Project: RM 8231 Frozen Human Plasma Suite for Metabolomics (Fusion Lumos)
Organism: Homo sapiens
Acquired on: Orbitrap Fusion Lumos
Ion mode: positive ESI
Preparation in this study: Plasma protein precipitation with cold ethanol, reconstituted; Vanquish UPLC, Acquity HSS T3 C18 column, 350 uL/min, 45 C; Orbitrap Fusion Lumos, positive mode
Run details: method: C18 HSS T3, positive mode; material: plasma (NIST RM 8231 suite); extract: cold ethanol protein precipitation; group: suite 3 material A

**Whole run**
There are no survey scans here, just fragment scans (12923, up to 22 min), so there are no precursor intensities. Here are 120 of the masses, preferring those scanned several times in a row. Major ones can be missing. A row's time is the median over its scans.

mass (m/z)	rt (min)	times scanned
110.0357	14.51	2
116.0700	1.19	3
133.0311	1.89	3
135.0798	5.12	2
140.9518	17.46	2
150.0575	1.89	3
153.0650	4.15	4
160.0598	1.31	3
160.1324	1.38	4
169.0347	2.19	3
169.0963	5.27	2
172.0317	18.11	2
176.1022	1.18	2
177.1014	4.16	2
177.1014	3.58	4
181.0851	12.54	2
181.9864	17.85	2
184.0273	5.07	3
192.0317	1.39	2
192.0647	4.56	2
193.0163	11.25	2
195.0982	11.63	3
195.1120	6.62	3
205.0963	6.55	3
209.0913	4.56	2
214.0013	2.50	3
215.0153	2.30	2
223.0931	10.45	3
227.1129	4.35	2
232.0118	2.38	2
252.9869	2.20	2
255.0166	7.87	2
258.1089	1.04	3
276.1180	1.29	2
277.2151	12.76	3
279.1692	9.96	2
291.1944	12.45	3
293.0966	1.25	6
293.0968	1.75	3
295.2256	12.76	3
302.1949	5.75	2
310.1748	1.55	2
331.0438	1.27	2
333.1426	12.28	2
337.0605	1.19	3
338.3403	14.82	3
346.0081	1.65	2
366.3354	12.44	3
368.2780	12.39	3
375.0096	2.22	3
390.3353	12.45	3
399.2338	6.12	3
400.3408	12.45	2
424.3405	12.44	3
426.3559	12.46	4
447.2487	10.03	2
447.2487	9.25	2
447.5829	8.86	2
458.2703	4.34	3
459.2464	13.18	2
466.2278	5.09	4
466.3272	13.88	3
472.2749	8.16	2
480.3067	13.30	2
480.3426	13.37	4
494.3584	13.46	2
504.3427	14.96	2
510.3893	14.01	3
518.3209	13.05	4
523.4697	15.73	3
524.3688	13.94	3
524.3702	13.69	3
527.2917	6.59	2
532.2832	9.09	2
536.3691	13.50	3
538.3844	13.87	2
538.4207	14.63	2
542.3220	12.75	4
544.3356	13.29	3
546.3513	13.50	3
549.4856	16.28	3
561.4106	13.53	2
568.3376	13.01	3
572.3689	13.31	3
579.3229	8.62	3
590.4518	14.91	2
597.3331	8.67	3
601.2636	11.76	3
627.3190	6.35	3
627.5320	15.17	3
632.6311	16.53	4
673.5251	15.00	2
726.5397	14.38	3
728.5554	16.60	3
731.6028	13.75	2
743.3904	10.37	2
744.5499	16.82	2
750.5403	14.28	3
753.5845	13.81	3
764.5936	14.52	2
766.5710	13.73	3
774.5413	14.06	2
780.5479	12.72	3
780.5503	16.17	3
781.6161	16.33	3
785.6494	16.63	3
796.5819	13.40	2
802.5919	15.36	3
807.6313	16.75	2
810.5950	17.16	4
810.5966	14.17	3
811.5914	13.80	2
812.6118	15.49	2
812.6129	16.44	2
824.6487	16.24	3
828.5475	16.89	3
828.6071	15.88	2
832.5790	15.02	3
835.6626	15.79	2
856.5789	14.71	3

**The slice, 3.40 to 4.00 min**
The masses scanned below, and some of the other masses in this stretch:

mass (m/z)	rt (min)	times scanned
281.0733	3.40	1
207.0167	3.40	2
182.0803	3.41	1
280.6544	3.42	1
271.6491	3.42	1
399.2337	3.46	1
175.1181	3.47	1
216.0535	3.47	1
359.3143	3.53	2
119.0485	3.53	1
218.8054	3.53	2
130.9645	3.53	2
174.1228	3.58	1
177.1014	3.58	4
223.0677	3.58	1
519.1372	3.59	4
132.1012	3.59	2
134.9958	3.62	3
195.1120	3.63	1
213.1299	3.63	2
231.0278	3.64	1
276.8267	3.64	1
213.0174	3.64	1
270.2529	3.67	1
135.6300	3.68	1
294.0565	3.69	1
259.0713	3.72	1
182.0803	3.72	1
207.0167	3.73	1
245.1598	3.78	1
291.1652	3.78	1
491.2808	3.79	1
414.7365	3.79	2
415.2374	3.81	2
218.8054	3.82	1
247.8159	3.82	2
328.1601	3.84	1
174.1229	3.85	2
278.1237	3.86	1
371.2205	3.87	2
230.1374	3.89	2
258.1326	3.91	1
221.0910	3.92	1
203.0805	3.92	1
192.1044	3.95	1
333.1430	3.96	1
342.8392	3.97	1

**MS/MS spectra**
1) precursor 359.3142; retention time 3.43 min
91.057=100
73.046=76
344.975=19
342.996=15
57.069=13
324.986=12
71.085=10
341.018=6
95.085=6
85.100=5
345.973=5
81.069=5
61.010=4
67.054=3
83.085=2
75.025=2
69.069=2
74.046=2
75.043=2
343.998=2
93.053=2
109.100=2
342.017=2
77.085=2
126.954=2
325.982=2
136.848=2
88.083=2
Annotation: Ion formula C21H43O4+; adduct and structure open. Some main peaks are unassigned, so the spectrum may be mixed.

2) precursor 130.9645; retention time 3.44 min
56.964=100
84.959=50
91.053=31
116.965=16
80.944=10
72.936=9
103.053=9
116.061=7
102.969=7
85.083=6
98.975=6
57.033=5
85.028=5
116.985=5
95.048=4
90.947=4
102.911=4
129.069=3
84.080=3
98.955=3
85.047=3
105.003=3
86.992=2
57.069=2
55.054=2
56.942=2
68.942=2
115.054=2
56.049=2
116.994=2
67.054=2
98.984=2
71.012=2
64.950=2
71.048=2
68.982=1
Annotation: Reads as calcium adduct ion (CaC2H3O4+). A better scan would help confirm this. Confidence 0.83.

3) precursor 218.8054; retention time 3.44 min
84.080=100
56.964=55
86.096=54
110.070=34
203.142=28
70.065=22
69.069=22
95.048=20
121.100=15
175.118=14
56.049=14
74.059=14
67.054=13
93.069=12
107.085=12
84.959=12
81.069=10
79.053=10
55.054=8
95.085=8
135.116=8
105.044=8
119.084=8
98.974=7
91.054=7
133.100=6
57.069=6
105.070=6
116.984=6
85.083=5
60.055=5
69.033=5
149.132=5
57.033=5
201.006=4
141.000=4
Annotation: No confident match or formula.

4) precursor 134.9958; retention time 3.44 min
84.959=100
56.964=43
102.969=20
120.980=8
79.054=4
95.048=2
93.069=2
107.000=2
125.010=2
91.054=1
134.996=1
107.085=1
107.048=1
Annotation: Reads as calcium adduct ion (CaC2H7O4+). Confidence 0.78.

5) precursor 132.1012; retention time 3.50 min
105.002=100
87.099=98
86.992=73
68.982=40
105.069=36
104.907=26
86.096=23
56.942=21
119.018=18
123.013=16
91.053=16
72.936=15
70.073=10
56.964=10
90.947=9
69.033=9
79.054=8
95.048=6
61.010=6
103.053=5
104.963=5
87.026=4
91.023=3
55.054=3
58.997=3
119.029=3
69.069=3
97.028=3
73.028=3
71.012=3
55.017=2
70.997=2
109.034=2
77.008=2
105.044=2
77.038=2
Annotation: Ion formula C6H14NO2+; adduct and structure open. A better scan would help confirm this. Some main peaks are unassigned, so the spectrum may be mixed.

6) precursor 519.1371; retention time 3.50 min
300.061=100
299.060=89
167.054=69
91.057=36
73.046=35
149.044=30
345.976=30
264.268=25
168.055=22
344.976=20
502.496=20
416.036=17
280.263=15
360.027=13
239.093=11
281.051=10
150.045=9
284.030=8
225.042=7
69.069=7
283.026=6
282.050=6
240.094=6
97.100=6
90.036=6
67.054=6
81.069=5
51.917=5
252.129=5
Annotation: Likely siloxane background ion. A better scan would help confirm this. Confidence 0.93.

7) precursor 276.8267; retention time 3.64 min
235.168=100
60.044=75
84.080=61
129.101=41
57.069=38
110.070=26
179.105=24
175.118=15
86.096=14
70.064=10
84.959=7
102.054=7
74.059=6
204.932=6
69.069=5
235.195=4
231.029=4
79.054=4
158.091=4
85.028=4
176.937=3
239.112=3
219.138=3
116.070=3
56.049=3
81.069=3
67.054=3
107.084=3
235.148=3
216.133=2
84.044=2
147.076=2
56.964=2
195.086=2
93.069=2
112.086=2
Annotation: Low-mass fragments fit 74.059 C3H8NO+, 70.064 C4H8N+, 69.069 C5H9+, 60.044 C2H6NO+, 57.069 C4H9+.

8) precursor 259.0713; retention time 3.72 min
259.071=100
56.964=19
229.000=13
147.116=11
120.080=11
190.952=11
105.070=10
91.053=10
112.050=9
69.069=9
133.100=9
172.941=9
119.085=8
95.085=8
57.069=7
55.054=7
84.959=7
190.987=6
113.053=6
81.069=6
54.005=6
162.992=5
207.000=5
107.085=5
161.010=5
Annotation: Low-mass fragments fit 147.116 C11H15+, 133.100 C10H13+, 119.085 C9H11+, 112.050 C4H6N3O+, 107.085 C8H11+, 105.070 C8H9+, 95.085 C7H11+, 91.053 C7H7+, 81.069 C6H9+, 69.069 C5H9+, 57.069 C4H9+, 55.054 C4H7+.

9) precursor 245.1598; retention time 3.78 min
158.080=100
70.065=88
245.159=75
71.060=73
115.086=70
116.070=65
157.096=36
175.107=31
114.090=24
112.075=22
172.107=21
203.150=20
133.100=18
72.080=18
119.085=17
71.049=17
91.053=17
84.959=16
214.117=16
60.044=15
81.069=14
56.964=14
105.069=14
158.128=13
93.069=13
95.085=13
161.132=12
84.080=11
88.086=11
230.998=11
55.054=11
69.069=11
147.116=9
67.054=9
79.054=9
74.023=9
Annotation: Ion C10H21N4O3+, likely [M+H]+ of C10H20N4O3; structure open. Confidence 0.99. Class: Carboxylic acids and derivatives.
Possible structures for C10H20N4O3 [M+H]+ (probability): CN=C(NC)NCCCC(NC(C)=O)C(=O)O (in silico): 0.21; none of these: 0.79
Fragment ions: 245.159 precursor; 214.117 C9H16N3O3+ (loss of CH5N); 175.107 C7H15N2O3+ (loss of C3H6N2); 172.107 C7H14N3O2+ (loss of C3H7NO); 158.128 C7H16N3O+ (loss of C3H5NO2); 158.080 C7H12NO3+ (loss of C3H9N3); 157.096 C7H13N2O2+ (loss of C3H8N2O); 116.070 C5H10NO2+; 115.086 C5H11N2O+; 114.090 C6H12NO+; 112.075 C6H10NO+; 105.069 C8H9+; 95.085 C7H11+; 93.069 C7H9+; 91.053 C7H7+; 88.086 C3H10N3+; 84.080 C5H10N+; 81.069 C6H9+; 79.054 C6H7+; 74.023 C2H4NO2+; 72.080 C4H10N+; 71.060 C3H7N2+; 71.049 C4H7O+; 70.065 C4H8N+; 69.069 C5H9+; 67.054 C5H7+; 60.044 C2H6NO+; 55.054 C4H7+

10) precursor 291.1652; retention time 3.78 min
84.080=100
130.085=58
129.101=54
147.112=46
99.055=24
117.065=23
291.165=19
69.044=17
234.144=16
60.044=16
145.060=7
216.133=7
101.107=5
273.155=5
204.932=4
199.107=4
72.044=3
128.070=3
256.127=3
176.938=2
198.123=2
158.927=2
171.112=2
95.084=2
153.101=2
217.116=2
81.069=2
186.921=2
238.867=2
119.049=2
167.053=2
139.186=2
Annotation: Ion formula C11H23N4O5+; adduct and structure open. Confidence 1.00.
Fragment ions: 291.165 precursor; 273.155 C11H21N4O4+ (loss of H2O); 234.144 C9H20N3O4+ (loss of C2H3NO); 216.133 C9H18N3O3+ (loss of C2H5NO2); 199.107 C9H15N2O3+ (loss of C2H8N2O2); 147.112 C6H15N2O2+; 145.060 C5H9N2O3+; 130.085 C6H12NO2+; 129.101 C6H13N2O+; 117.065 C4H9N2O2+; 101.107 C5H13N2+; 99.055 C4H7N2O+; 84.080 C5H10N+; 69.044 C3H5N2+; 60.044 C2H6NO+

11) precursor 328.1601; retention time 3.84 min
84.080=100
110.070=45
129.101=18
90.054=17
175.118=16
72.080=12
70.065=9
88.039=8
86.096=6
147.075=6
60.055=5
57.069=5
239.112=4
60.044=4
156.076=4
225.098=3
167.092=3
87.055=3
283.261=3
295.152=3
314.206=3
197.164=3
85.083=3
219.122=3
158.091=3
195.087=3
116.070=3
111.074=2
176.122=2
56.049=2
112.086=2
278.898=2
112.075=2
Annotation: Tentative composition C13H22N5O5+. Confidence 0.63.
Fragment ions: 239.112 C10H15N4O3+ (loss of C3H7NO2); 175.118 C6H15N4O2+; 147.075 C5H11N2O3+; 129.101 C6H13N2O+; 110.070 C5H8N3+; 90.054 C3H8NO2+; 88.039 C3H6NO2+; 86.096 C5H12N+; 84.080 C5H10N+; 72.080 C4H10N+; 70.065 C4H8N+; 57.069 C4H9+

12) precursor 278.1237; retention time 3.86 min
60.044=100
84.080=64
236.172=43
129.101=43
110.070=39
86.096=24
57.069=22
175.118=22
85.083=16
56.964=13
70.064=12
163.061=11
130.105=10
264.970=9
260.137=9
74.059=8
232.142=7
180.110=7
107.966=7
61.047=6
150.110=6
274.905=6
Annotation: Low-mass fragments fit 129.101 C6H13N2O+, 110.070 C5H8N3+, 86.096 C5H12N+, 84.080 C5H10N+, 74.059 C3H8NO+, 70.064 C4H8N+, 60.044 C2H6NO+, 57.069 C4H9+.

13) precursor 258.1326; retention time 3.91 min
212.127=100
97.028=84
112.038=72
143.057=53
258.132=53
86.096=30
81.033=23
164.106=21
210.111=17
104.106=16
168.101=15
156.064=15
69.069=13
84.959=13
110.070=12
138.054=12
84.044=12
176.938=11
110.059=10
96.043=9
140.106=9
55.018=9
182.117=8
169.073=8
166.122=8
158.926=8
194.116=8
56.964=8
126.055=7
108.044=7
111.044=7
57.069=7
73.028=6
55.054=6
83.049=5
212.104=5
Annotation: Ion formula C12H20NO5+; adduct and structure open. Confidence 0.99. Class: Carboxylic acids and derivatives.
Fragment ions: 258.132 precursor; 212.127 C11H18NO3+ (loss of CH2O2); 210.111 C11H16NO3+ (loss of CH4O2); 194.116 C11H16NO2+ (loss of CH2O2 + H2O); 168.101 C9H14NO2+ (loss of C3H6O3); 166.122 C10H16NO+ (loss of C2H4O4); 164.106 C10H14NO+ (loss of C2H6O4); 156.064 C7H10NO3+; 140.106 C8H14NO+; 138.054 C7H8NO2+; 126.055 C6H8NO2+; 112.038 C5H6NO2+; 111.044 C6H7O2+; 110.059 C6H8NO+; 108.044 C6H6NO+; 104.106 C5H14NO+; 97.028 C5H5O2+; 96.043 C5H6NO+; 86.096 C5H12N+; 84.044 C4H6NO+; 83.049 C5H7O+; 81.033 C5H5O+; 73.028 C3H5O2+; 69.069 C5H9+; 57.069 C4H9+; 55.054 C4H7+; 55.018 C3H3O+

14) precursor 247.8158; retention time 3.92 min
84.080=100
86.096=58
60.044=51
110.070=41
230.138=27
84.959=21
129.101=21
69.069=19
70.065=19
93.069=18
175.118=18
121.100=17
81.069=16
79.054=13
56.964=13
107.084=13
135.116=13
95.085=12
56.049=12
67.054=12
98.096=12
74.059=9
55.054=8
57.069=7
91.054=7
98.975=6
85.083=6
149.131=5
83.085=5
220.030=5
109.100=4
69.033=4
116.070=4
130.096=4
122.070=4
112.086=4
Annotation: No confident match or formula.

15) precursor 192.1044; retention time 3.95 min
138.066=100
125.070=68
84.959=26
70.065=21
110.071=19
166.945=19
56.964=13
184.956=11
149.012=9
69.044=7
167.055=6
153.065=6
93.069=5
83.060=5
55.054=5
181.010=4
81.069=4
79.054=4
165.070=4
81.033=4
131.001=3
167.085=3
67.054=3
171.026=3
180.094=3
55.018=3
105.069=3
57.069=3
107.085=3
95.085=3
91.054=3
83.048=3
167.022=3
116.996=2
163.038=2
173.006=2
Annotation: Ion formula C8H18NO2S+; adduct and structure open. Possibly formed in the source. Some main peaks are unassigned, so the spectrum may be mixed.

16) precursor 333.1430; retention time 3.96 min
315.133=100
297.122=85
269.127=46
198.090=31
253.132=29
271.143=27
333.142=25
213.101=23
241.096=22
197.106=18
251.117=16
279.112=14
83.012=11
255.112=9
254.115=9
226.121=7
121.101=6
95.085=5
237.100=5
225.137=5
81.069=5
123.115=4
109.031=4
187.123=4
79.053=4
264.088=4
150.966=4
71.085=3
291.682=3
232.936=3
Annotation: Ion C17H21N2O5+, likely [M+H]+ of C17H20N2O5; structure open. Confidence 0.76.
Fragment ions: 333.142 precursor; 315.133 C17H19N2O4+ (loss of H2O); 297.122 C17H17N2O3+ (loss of 2 H2O); 271.143 C16H19N2O2+ (loss of CH2O3); 269.127 C16H17N2O2+ (loss of CH2O2 + H2O); 255.112 C15H15N2O2+ (loss of C2H6O3); 254.115 C16H16NO2+ (loss of CH5NO3); 253.132 C16H17N2O+ (loss of CH4O4); 251.117 C16H15N2O+; 241.096 C14H13N2O2+ (loss of C3H8O3); 237.100 C15H13N2O+; 226.121 C15H16NO+; 225.137 C15H17N2+; 213.101 C13H13N2O+; 198.090 C13H12NO+; 197.106 C13H13N2+; 187.123 C12H15N2+; 123.115 C9H15+; 121.101 C9H13+; 95.085 C7H11+; 83.012 C4H3O2+; 81.069 C6H9+; 79.053 C6H7+

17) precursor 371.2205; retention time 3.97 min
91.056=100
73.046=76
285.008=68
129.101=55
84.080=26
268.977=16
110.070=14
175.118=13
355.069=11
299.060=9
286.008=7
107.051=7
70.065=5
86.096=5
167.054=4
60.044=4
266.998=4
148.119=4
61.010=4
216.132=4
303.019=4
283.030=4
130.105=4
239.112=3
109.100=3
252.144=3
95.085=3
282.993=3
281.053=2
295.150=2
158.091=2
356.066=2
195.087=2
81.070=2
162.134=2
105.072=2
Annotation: Likely metal adduct ion. Confidence 0.88.

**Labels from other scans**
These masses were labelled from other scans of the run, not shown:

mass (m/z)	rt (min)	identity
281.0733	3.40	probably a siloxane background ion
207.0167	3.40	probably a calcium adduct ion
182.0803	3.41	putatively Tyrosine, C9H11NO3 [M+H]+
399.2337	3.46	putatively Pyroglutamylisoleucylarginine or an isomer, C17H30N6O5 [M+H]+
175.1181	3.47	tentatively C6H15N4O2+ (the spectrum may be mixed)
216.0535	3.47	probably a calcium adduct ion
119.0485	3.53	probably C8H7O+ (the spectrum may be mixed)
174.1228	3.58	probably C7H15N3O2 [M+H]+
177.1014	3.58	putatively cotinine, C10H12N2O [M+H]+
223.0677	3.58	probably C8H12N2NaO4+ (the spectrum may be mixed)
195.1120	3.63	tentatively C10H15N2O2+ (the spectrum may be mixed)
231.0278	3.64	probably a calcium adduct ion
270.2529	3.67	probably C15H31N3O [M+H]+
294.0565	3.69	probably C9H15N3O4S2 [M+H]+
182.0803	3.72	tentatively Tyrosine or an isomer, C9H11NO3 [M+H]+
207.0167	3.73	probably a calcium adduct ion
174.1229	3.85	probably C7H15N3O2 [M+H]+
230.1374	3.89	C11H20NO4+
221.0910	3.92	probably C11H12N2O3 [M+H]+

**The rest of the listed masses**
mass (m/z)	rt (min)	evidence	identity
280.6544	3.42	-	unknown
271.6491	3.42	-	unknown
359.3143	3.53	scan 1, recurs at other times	probably C21H43O4+ (the spectrum may be mixed) (perhaps background, or a peak's tail)
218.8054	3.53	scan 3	unknown
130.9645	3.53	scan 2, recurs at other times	probably a calcium adduct ion (perhaps background, or a peak's tail)
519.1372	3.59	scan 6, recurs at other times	probably a siloxane background ion (perhaps background, or a peak's tail)
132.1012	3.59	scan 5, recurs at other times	probably C6H14NO2+ (the spectrum may be mixed) (perhaps background, or a peak's tail)
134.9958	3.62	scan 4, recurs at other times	probably a calcium adduct ion (perhaps background, or a peak's tail)
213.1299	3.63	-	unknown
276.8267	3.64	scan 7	unknown
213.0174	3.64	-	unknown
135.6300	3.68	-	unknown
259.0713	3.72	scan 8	unknown
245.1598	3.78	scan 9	probably C10H20N4O3 [M+H]+
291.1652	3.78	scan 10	C11H23N4O5+
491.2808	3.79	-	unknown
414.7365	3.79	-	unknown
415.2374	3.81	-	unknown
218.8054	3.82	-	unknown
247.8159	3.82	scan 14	unknown
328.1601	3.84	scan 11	tentatively C13H22N5O5+
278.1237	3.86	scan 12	unknown
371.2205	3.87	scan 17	probably a metal adduct ion
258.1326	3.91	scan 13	C12H20NO5+
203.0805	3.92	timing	probably [M+H-H2O]+ of the molecule that gives 221.0910 (C11H12N2O3)
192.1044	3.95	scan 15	probably C8H18NO2S+ (the spectrum may be mixed)
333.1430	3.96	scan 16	probably C17H20N2O5 [M+H]+
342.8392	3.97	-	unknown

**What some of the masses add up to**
- At 3.92 min, 2 masses probably come from one molecule, C11H12N2O3: 221.0910 [M+H]+ and 203.0805 [M+H-H2O]+.